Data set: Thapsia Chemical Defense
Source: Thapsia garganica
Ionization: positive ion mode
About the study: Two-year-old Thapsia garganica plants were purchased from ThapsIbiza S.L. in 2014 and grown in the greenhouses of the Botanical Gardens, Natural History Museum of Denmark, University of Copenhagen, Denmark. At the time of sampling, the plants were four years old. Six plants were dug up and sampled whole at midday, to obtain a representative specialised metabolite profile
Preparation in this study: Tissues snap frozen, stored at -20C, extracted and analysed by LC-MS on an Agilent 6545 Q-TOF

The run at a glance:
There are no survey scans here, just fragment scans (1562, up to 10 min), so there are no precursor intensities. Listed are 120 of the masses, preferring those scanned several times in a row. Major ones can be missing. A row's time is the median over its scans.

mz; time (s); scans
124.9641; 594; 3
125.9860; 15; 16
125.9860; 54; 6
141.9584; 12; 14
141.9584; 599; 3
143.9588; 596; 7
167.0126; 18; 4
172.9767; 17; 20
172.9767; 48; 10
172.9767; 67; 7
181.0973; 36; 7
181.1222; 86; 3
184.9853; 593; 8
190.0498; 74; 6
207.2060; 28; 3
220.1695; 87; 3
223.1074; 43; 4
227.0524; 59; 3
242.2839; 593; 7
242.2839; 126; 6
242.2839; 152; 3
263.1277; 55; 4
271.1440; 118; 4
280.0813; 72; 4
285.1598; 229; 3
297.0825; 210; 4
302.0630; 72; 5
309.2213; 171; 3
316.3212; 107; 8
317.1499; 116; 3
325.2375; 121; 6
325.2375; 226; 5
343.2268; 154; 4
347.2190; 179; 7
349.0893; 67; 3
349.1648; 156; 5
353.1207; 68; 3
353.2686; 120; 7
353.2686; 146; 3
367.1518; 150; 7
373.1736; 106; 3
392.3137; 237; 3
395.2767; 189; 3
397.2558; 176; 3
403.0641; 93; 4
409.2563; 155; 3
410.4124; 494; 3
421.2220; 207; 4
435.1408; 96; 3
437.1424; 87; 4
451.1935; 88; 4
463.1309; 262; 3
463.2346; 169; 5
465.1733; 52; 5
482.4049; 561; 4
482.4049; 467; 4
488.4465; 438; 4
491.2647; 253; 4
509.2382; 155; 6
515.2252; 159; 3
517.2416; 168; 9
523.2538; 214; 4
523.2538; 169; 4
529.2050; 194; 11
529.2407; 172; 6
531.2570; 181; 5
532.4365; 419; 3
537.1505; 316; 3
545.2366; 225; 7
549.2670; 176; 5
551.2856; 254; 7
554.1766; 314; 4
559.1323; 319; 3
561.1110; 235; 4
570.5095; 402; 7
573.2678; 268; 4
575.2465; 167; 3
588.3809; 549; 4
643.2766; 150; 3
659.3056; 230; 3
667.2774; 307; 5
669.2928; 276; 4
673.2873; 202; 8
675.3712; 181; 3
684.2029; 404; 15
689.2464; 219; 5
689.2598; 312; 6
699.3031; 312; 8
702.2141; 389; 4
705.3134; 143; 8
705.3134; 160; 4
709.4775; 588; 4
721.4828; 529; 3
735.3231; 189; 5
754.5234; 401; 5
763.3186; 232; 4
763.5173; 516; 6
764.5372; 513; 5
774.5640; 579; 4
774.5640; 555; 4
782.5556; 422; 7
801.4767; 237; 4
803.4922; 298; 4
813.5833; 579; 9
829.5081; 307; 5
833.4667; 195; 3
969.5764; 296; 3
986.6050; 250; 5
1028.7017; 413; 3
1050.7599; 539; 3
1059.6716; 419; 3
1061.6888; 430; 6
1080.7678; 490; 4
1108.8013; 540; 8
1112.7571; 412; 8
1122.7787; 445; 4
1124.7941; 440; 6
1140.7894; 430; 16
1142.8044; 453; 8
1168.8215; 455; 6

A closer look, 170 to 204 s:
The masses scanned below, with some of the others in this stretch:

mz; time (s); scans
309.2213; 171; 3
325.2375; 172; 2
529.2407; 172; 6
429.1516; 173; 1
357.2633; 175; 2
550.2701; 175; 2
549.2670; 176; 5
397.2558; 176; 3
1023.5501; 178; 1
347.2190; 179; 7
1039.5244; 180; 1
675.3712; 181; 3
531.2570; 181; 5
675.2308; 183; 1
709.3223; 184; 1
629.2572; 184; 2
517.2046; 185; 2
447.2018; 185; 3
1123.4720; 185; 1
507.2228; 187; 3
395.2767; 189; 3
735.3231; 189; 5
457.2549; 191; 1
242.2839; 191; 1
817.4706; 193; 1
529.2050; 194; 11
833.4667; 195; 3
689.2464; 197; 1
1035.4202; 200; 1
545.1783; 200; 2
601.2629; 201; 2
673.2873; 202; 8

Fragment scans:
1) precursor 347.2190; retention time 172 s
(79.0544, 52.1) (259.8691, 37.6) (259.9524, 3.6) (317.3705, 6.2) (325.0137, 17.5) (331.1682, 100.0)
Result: Tentative composition C19H32NaO4+. This ion alone may not settle the call. Some main peaks are unassigned, so the spectrum may be mixed.

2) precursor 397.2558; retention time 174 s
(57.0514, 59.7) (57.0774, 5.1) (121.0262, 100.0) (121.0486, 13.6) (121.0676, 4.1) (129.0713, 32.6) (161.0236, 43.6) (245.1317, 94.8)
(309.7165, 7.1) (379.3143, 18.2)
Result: Tentative composition C22H37O6+. This scan alone may not settle the call. Some main peaks are unassigned, so the spectrum may be mixed.

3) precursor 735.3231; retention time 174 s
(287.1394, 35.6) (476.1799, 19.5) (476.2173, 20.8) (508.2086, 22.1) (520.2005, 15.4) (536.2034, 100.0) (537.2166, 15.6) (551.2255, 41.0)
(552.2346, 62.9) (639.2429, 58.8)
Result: Tentative composition C38H47N4O11+. This ion alone may not settle the call.
Assigned peaks:
  639.2429 C35H35N4O8+
  537.2166 C24H33N4O10+
  536.2034 C28H30N3O8+
  520.2005 C25H32N2O10+•
  476.2173 C27H30N3O5+
  476.1799 C26H26N3O6+
  287.1394 C16H19N2O3+

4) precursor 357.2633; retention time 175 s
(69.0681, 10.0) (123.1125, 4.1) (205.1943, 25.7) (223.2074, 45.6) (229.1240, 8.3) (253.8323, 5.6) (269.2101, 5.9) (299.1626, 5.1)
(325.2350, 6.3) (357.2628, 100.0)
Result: Tentative composition C20H37O5+.

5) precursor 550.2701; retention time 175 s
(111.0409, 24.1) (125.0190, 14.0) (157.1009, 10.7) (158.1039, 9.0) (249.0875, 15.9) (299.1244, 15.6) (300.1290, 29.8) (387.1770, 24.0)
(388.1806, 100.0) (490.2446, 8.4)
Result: Tentative composition C27H42NaO10+. The selected precursor is its M+1 isotope peak.

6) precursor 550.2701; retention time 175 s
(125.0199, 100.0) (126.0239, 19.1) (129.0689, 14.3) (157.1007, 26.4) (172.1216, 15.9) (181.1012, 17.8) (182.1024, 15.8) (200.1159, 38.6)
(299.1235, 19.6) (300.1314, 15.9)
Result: Tentative composition C27H42NaO10+. The selected precursor is its M+1 isotope peak.

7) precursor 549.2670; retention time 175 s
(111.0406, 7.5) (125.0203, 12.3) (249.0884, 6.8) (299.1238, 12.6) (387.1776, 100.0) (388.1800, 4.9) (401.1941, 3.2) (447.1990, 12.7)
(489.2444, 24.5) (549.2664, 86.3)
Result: Tentative composition C27H42NaO10+.
Assigned peaks:
  549.2664 C27H42NaO10+ precursor
  489.2444 C25H38NaO8+
  387.1776 C20H28NaO6+
  299.1238 C16H20NaO4+
  125.0203 C4H6NaO3+
  111.0406 C4H8NaO2+

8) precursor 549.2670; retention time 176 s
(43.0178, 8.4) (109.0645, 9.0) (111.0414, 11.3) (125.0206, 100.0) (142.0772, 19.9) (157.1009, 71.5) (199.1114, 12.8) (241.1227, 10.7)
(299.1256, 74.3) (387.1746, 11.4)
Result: Tentative composition C27H42NaO10+. This scan alone may not settle the call.
Assigned peaks:
  387.1746 C20H28NaO6+
  241.1227 C16H17O2+
  199.1114 C14H15O+
  157.1009 C12H13+
  142.0772 C11H10+•
  125.0206 C4H6NaO3+
  111.0414 C4H8NaO2+
  109.0645 C7H9O+
  43.0178 C2H3O+

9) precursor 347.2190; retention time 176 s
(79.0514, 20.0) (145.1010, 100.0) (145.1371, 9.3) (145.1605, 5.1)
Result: Tentative composition C21H31O4+. This scan alone may not settle the call.
Assigned peaks:
  145.1010 C11H13+
Chance of each structure for C21H30O4 [M+H]+:
  CC(=O)OC1CCC2(C)C(=CC(O)C3C4CCC(=O)C4(C)CCC32)C1, p=0.22
  3beta-Acetoxy-19-hydroxyandrost-5-en-17-one, CC(=O)OC1CCC2(CO)C(=CCC3C4CCC(=O)C4(C)CCC32)C1, p=0.06
  CC(=O)OC1C=C2CC(O)CCC2(C)C2CCC3(C)C(=O)CCC3C12, p=0.05
  not listed, p=0.67

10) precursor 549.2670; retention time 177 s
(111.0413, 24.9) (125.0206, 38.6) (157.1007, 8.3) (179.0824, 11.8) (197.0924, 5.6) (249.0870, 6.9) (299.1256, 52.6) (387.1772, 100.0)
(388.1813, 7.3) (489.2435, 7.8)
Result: Tentative composition C27H42NaO10+.
Assigned peaks:
  489.2435 C25H38NaO8+
  387.1772 C20H28NaO6+
  197.0924 C12H14NaO+
  157.1007 C12H13+
  125.0206 C4H6NaO3+
  111.0413 C4H8NaO2+

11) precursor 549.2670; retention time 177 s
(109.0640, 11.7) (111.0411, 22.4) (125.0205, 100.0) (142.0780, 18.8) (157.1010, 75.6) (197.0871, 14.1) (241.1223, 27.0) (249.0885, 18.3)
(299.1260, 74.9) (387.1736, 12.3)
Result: Tentative composition C27H42NaO10+. This scan alone may not settle the call.
Assigned peaks:
  241.1223 C16H17O2+
  157.1010 C12H13+
  142.0780 C11H10+•
  125.0205 C4H6NaO3+
  111.0411 C4H8NaO2+
  109.0640 C7H9O+

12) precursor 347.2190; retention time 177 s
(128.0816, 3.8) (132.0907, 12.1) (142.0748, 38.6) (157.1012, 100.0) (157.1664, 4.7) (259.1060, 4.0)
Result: Tentative composition C21H31O4+. This scan alone may not settle the call.
Assigned peaks:
  157.1012 C12H13+
Chance of each structure for C21H30O4 [M+H]+:
  CC(=O)OC1CCC2(C)C(=CC(O)C3C4CCC(=O)C4(C)CCC32)C1, p=0.22
  3beta-Acetoxy-19-hydroxyandrost-5-en-17-one, CC(=O)OC1CCC2(CO)C(=CCC3C4CCC(=O)C4(C)CCC32)C1, p=0.06
  CC(=O)OC1C=C2CC(O)CCC2(C)C2CCC3(C)C(=O)CCC3C12, p=0.05
  not listed, p=0.67

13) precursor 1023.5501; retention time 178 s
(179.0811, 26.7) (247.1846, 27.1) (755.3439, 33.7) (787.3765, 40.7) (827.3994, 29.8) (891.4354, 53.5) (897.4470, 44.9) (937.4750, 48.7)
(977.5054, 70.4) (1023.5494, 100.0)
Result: Losses from the precursor: C2H6O to 977.5054.

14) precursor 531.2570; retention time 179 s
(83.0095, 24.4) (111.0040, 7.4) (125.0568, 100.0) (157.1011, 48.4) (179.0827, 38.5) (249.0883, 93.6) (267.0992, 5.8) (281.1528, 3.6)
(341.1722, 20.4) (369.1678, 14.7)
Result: Small ions: 157.1011 C12H13+. Formula candidates: C27H40NaO9+ 0.16.

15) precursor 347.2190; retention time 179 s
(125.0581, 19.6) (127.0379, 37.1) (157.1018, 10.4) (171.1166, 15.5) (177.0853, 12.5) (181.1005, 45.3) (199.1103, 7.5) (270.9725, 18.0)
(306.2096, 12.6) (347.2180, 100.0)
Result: Tentative composition C21H31O4+. This scan alone may not settle the call.
Assigned peaks:
  347.2180 C21H31O4+ precursor
  199.1103 C14H15O+
  181.1005 C14H13+
  171.1166 C13H15+
  157.1018 C12H13+
  127.0379 C6H7O3+
Chance of each structure for C21H30O4 [M+H]+:
  CC(=O)OC1CCC2(C)C(=CC(O)C3C4CCC(=O)C4(C)CCC32)C1, p=0.18
  3beta-Acetoxy-19-hydroxyandrost-5-en-17-one, CC(=O)OC1CCC2(CO)C(=CCC3C4CCC(=O)C4(C)CCC32)C1, p=0.05
  CC(=O)OC1C=C2CC(O)CCC2(C)C2CCC3(C)C(=O)CCC3C12, p=0.04
  not listed, p=0.73

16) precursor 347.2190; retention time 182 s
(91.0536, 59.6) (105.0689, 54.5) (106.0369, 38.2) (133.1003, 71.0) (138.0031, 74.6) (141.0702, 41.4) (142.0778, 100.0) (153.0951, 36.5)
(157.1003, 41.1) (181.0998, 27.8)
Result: Tentative composition C21H31O4+. This scan alone may not settle the call.
Assigned peaks:
  181.0998 C14H13+
  157.1003 C12H13+
  142.0778 C11H10+•
  141.0702 C11H9+
  133.1003 C10H13+
  105.0689 C8H9+
  91.0536 C7H7+
Chance of each structure for C21H30O4 [M+H]+:
  CC(=O)OC1CCC2(C)C(=CC(O)C3C4CCC(=O)C4(C)CCC32)C1, p=0.22
  3beta-Acetoxy-19-hydroxyandrost-5-en-17-one, CC(=O)OC1CCC2(CO)C(=CCC3C4CCC(=O)C4(C)CCC32)C1, p=0.06
  CC(=O)OC1C=C2CC(O)CCC2(C)C2CCC3(C)C(=O)CCC3C12, p=0.05
  not listed, p=0.67

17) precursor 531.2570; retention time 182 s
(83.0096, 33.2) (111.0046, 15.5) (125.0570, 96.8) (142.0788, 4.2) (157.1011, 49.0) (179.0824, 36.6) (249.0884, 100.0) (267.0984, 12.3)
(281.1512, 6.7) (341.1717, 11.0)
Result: Small ions: 157.1011 C12H13+. Formula candidates: C27H40NaO9+ 0.15.

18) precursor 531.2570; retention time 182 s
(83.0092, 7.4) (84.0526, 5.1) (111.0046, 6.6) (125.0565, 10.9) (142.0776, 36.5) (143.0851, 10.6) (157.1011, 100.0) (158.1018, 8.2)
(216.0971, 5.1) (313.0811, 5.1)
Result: Likely formula C27H40O9 ([M+Na]+, ion C27H40NaO9+). This ion alone may not settle the call.
Assigned peaks:
  157.1011 C12H13+
  143.0851 C11H11+
  142.0776 C11H10+•
  125.0565 C5H10NaO2+
  111.0046 C3H4NaO3+
  83.0092 C2H4NaO2+

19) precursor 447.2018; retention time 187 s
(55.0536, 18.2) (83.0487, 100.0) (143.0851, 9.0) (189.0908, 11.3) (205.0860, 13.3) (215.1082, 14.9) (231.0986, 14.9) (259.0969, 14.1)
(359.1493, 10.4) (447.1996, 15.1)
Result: Tentative composition C24H31O8+.
Assigned peaks:
  447.1996 C24H31O8+ precursor
  359.1493 C20H23O6+
  259.0969 C15H15O4+
  205.0860 C12H13O3+
  189.0908 C12H13O2+
  143.0851 C11H11+
  83.0487 C5H7O+
  55.0536 C4H7+

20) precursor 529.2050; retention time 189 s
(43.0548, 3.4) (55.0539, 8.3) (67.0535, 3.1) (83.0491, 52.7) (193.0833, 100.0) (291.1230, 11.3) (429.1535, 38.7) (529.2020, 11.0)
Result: [M+Na]+ of C26H34O10, probably Neohelmanthicin A, CC=C(C)C(=O)OC(c1cc(OC)c2c(c1)OCO2)C(C)OC(=O)C(C)(O)C(C)OC(=O)C(C)=CC. Likely class: Benzodioxoles.
Assigned peaks:
  529.2020 C26H34NaO10+ precursor
  291.1230 C16H19O5+
  193.0833 C9H14NaO3+
  83.0491 C5H7O+
  55.0539 C4H7+
Chance of each structure for C26H34O10 [M+Na]+:
  Neohelmanthicin A, CC=C(C)C(=O)OC(c1cc(OC)c2c(c1)OCO2)C(C)OC(=O)C(C)(O)C(C)OC(=O)C(C)=CC, p=0.72
  CC=C(C)C(=O)OC(c1cc(OC)c2c(c1)OCO2)C(C)OC(=O)C(C)(OC(=O)C(C)=CC)C(C)O, p=0.03
  not listed, p=0.25

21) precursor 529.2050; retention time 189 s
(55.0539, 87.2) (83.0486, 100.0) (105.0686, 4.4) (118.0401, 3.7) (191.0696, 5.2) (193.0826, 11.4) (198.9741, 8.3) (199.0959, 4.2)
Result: Tentatively Neohelmanthicin A, CC=C(C)C(=O)OC(c1cc(OC)c2c(c1)OCO2)C(C)OC(=O)C(C)(O)C(C)OC(=O)C(C)=CC (C26H34O10, [M+Na]+).
Assigned peaks:
  199.0959 C10H15O4+
  193.0826 C9H14NaO3+
  191.0696 C11H11O3+
  105.0686 C8H9+
  83.0486 C5H7O+
  55.0539 C4H7+
Chance of each structure for C26H34O10 [M+Na]+:
  Neohelmanthicin A, CC=C(C)C(=O)OC(c1cc(OC)c2c(c1)OCO2)C(C)OC(=O)C(C)(O)C(C)OC(=O)C(C)=CC, p=0.59
  not listed, p=0.41

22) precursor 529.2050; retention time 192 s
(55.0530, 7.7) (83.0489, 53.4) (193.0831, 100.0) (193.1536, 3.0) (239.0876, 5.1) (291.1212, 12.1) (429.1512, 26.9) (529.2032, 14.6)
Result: [M+Na]+ of C26H34O10, probably Neohelmanthicin A, CC=C(C)C(=O)OC(c1cc(OC)c2c(c1)OCO2)C(C)OC(=O)C(C)(O)C(C)OC(=O)C(C)=CC. Likely class: Benzodioxoles.
Assigned peaks:
  529.2032 C26H34NaO10+ precursor
  239.0876 C10H16NaO5+
  193.0831 C9H14NaO3+
  83.0489 C5H7O+
  55.0530 C4H7+
Chance of each structure for C26H34O10 [M+Na]+:
  Neohelmanthicin A, CC=C(C)C(=O)OC(c1cc(OC)c2c(c1)OCO2)C(C)OC(=O)C(C)(O)C(C)OC(=O)C(C)=CC, p=0.73
  CC=C(C)C(=O)OC(c1cc(OC)c2c(c1)OCO2)C(C)OC(=O)C(C)(OC(=O)C(C)=CC)C(C)O, p=0.03
  not listed, p=0.24

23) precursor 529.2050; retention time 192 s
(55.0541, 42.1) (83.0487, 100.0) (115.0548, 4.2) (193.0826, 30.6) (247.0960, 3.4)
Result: Tentatively Neohelmanthicin A, CC=C(C)C(=O)OC(c1cc(OC)c2c(c1)OCO2)C(C)OC(=O)C(C)(O)C(C)OC(=O)C(C)=CC (C26H34O10, [M+Na]+).
Assigned peaks:
  193.0826 C9H14NaO3+
  115.0548 C9H7+
  83.0487 C5H7O+
  55.0541 C4H7+
Chance of each structure for C26H34O10 [M+Na]+:
  Neohelmanthicin A, CC=C(C)C(=O)OC(c1cc(OC)c2c(c1)OCO2)C(C)OC(=O)C(C)(O)C(C)OC(=O)C(C)=CC, p=0.59
  not listed, p=0.41

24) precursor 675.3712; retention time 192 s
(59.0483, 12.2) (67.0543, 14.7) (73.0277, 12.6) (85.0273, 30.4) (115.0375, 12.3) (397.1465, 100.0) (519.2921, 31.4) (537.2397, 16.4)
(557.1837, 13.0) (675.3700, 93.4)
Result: Small ions: 73.0277 C3H5O2+, 67.0543 C5H7+, 59.0483 C3H7O+.

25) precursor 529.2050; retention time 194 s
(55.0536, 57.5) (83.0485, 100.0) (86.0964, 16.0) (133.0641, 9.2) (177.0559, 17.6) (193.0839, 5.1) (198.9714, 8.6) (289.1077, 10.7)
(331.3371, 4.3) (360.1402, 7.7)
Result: Small ions: 86.0964 C5H12N+, 55.0536 C4H7+. Possible markers: 86.0964 (leucine or isoleucine immonium).

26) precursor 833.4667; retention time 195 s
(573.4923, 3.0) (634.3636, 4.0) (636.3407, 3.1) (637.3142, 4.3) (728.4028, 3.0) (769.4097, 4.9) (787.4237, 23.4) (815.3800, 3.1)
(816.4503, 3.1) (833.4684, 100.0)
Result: Tentative composition C43H70NaO14+. Likely class: Steroids and steroid derivatives.
Assigned peaks:
  833.4684 C43H70NaO14+ precursor
  787.4237 C41H64NaO13+
  637.3142 C31H50NaO12+
  634.3636 C33H55NaO10+•

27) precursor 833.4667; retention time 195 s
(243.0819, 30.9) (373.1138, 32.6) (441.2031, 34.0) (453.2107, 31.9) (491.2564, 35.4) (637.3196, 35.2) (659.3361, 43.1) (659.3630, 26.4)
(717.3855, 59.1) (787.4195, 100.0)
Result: Losses from the precursor: C2H6O to 787.4195.

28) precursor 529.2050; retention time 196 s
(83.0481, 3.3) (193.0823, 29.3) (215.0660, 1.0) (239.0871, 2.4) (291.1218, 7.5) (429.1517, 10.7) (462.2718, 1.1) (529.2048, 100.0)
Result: [M+Na]+ of C26H34O10, probably Neohelmanthicin A, CC=C(C)C(=O)OC(c1cc(OC)c2c(c1)OCO2)C(C)OC(=O)C(C)(O)C(C)OC(=O)C(C)=CC. Likely class: Benzodioxoles.
Assigned peaks:
  529.2048 C26H34NaO10+ precursor
  239.0871 C10H16NaO5+
  193.0823 C9H14NaO3+
  83.0481 C5H7O+
Chance of each structure for C26H34O10 [M+Na]+:
  Neohelmanthicin A, CC=C(C)C(=O)OC(c1cc(OC)c2c(c1)OCO2)C(C)OC(=O)C(C)(O)C(C)OC(=O)C(C)=CC, p=0.72
  CC=C(C)C(=O)OC(c1cc(OC)c2c(c1)OCO2)C(C)OC(=O)C(C)(OC(=O)C(C)=CC)C(C)O, p=0.03
  not listed, p=0.25

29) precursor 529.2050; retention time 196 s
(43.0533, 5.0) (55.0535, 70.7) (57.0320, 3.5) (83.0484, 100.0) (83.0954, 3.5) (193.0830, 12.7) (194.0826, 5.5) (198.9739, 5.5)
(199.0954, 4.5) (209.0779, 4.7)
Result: Tentatively Neohelmanthicin A, CC=C(C)C(=O)OC(c1cc(OC)c2c(c1)OCO2)C(C)OC(=O)C(C)(O)C(C)OC(=O)C(C)=CC (C26H34O10, [M+Na]+).
Assigned peaks:
  209.0779 C9H14NaO4+
  199.0954 C10H15O4+
  193.0830 C9H14NaO3+
  83.0484 C5H7O+
  55.0535 C4H7+
  43.0533 C3H7+
Chance of each structure for C26H34O10 [M+Na]+:
  Neohelmanthicin A, CC=C(C)C(=O)OC(c1cc(OC)c2c(c1)OCO2)C(C)OC(=O)C(C)(O)C(C)OC(=O)C(C)=CC, p=0.59
  not listed, p=0.41

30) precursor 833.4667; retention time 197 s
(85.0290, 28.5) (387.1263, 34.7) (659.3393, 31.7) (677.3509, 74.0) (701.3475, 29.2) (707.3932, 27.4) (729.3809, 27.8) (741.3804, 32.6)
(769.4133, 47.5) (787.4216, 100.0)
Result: Losses from the precursor: C2H6O to 787.4216. Small ions: 85.0290 C4H5O2+.

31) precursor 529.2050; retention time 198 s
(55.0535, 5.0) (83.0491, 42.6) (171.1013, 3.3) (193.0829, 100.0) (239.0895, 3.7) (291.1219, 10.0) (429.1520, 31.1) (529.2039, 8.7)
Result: [M+Na]+ of C26H34O10, probably Neohelmanthicin A, CC=C(C)C(=O)OC(c1cc(OC)c2c(c1)OCO2)C(C)OC(=O)C(C)(O)C(C)OC(=O)C(C)=CC. Likely class: Benzodioxoles.
Assigned peaks:
  529.2039 C26H34NaO10+ precursor
  291.1219 C16H19O5+
  193.0829 C9H14NaO3+
  83.0491 C5H7O+
  55.0535 C4H7+
Chance of each structure for C26H34O10 [M+Na]+:
  Neohelmanthicin A, CC=C(C)C(=O)OC(c1cc(OC)c2c(c1)OCO2)C(C)OC(=O)C(C)(O)C(C)OC(=O)C(C)=CC, p=0.73
  CC=C(C)C(=O)OC(c1cc(OC)c2c(c1)OCO2)C(C)OC(=O)C(C)(OC(=O)C(C)=CC)C(C)O, p=0.03
  not listed, p=0.24

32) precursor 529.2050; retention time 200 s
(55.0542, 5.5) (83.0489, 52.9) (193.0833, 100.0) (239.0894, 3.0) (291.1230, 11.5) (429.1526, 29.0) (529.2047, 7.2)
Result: [M+Na]+ of C26H34O10, probably Neohelmanthicin A, CC=C(C)C(=O)OC(c1cc(OC)c2c(c1)OCO2)C(C)OC(=O)C(C)(O)C(C)OC(=O)C(C)=CC. Likely class: Benzodioxoles.
Assigned peaks:
  529.2047 C26H34NaO10+ precursor
  291.1230 C16H19O5+
  193.0833 C9H14NaO3+
  83.0489 C5H7O+
  55.0542 C4H7+
Chance of each structure for C26H34O10 [M+Na]+:
  Neohelmanthicin A, CC=C(C)C(=O)OC(c1cc(OC)c2c(c1)OCO2)C(C)OC(=O)C(C)(O)C(C)OC(=O)C(C)=CC, p=0.73
  CC=C(C)C(=O)OC(c1cc(OC)c2c(c1)OCO2)C(C)OC(=O)C(C)(OC(=O)C(C)=CC)C(C)O, p=0.03
  not listed, p=0.24

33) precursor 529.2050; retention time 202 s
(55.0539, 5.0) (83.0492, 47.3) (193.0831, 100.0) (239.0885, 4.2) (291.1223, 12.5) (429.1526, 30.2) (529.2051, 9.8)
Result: [M+Na]+ of C26H34O10, probably Neohelmanthicin A, CC=C(C)C(=O)OC(c1cc(OC)c2c(c1)OCO2)C(C)OC(=O)C(C)(O)C(C)OC(=O)C(C)=CC.
Assigned peaks:
  529.2051 C26H34NaO10+ precursor
  291.1223 C16H19O5+
  239.0885 C10H16NaO5+
  193.0831 C9H14NaO3+
  83.0492 C5H7O+
  55.0539 C4H7+
Chance of each structure for C26H34O10 [M+Na]+:
  Neohelmanthicin A, CC=C(C)C(=O)OC(c1cc(OC)c2c(c1)OCO2)C(C)OC(=O)C(C)(O)C(C)OC(=O)C(C)=CC, p=0.73
  CC=C(C)C(=O)OC(c1cc(OC)c2c(c1)OCO2)C(C)OC(=O)C(C)(OC(=O)C(C)=CC)C(C)O, p=0.03
  not listed, p=0.24

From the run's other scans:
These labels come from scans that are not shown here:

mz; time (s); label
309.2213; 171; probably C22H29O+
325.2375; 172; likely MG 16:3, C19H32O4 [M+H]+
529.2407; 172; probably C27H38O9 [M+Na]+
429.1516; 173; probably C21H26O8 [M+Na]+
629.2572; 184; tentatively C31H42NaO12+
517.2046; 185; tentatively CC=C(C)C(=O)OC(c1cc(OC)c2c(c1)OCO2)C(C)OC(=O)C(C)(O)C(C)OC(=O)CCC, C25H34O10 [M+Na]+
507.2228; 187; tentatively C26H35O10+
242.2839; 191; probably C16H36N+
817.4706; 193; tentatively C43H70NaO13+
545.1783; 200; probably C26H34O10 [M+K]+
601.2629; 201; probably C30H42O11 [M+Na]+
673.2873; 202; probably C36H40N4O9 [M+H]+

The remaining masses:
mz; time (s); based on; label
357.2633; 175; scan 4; tentatively C20H37O5+
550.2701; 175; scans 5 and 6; perhaps an isotope peak of C27H42NaO10+
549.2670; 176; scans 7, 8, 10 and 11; tentatively C27H42NaO10+
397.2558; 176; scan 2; tentatively C22H37O6+ (the spectrum may be mixed)
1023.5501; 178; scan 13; unknown
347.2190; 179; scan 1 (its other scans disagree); tentatively C19H32NaO4+ (the spectrum may be mixed)
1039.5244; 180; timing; probably [2M+Na]+ of the molecule that gives 531.2570 (C27H40O9)
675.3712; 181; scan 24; unknown
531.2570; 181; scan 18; probably C27H40O9 [M+Na]+
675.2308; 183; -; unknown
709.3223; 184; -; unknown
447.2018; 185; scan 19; tentatively C24H31O8+
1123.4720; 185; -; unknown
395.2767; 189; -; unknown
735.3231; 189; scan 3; tentatively C38H47N4O11+
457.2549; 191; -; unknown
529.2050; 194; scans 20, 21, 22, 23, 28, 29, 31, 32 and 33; likely Neohelmanthicin A, C26H34O10 [M+Na]+
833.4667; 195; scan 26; tentatively C43H70NaO14+
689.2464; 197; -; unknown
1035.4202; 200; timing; probably [2M+Na]+ of the molecule that gives 545.1783 (C26H34O10)

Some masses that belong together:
- At 181 s, 2 masses probably come from one molecule, C27H40O9: 531.2570 [M+Na]+ and 1039.5244 [2M+Na]+.
- At 200 s, 2 masses probably come from one molecule, C26H34O10: 545.1783 [M+K]+ and 1035.4202 [2M+Na]+.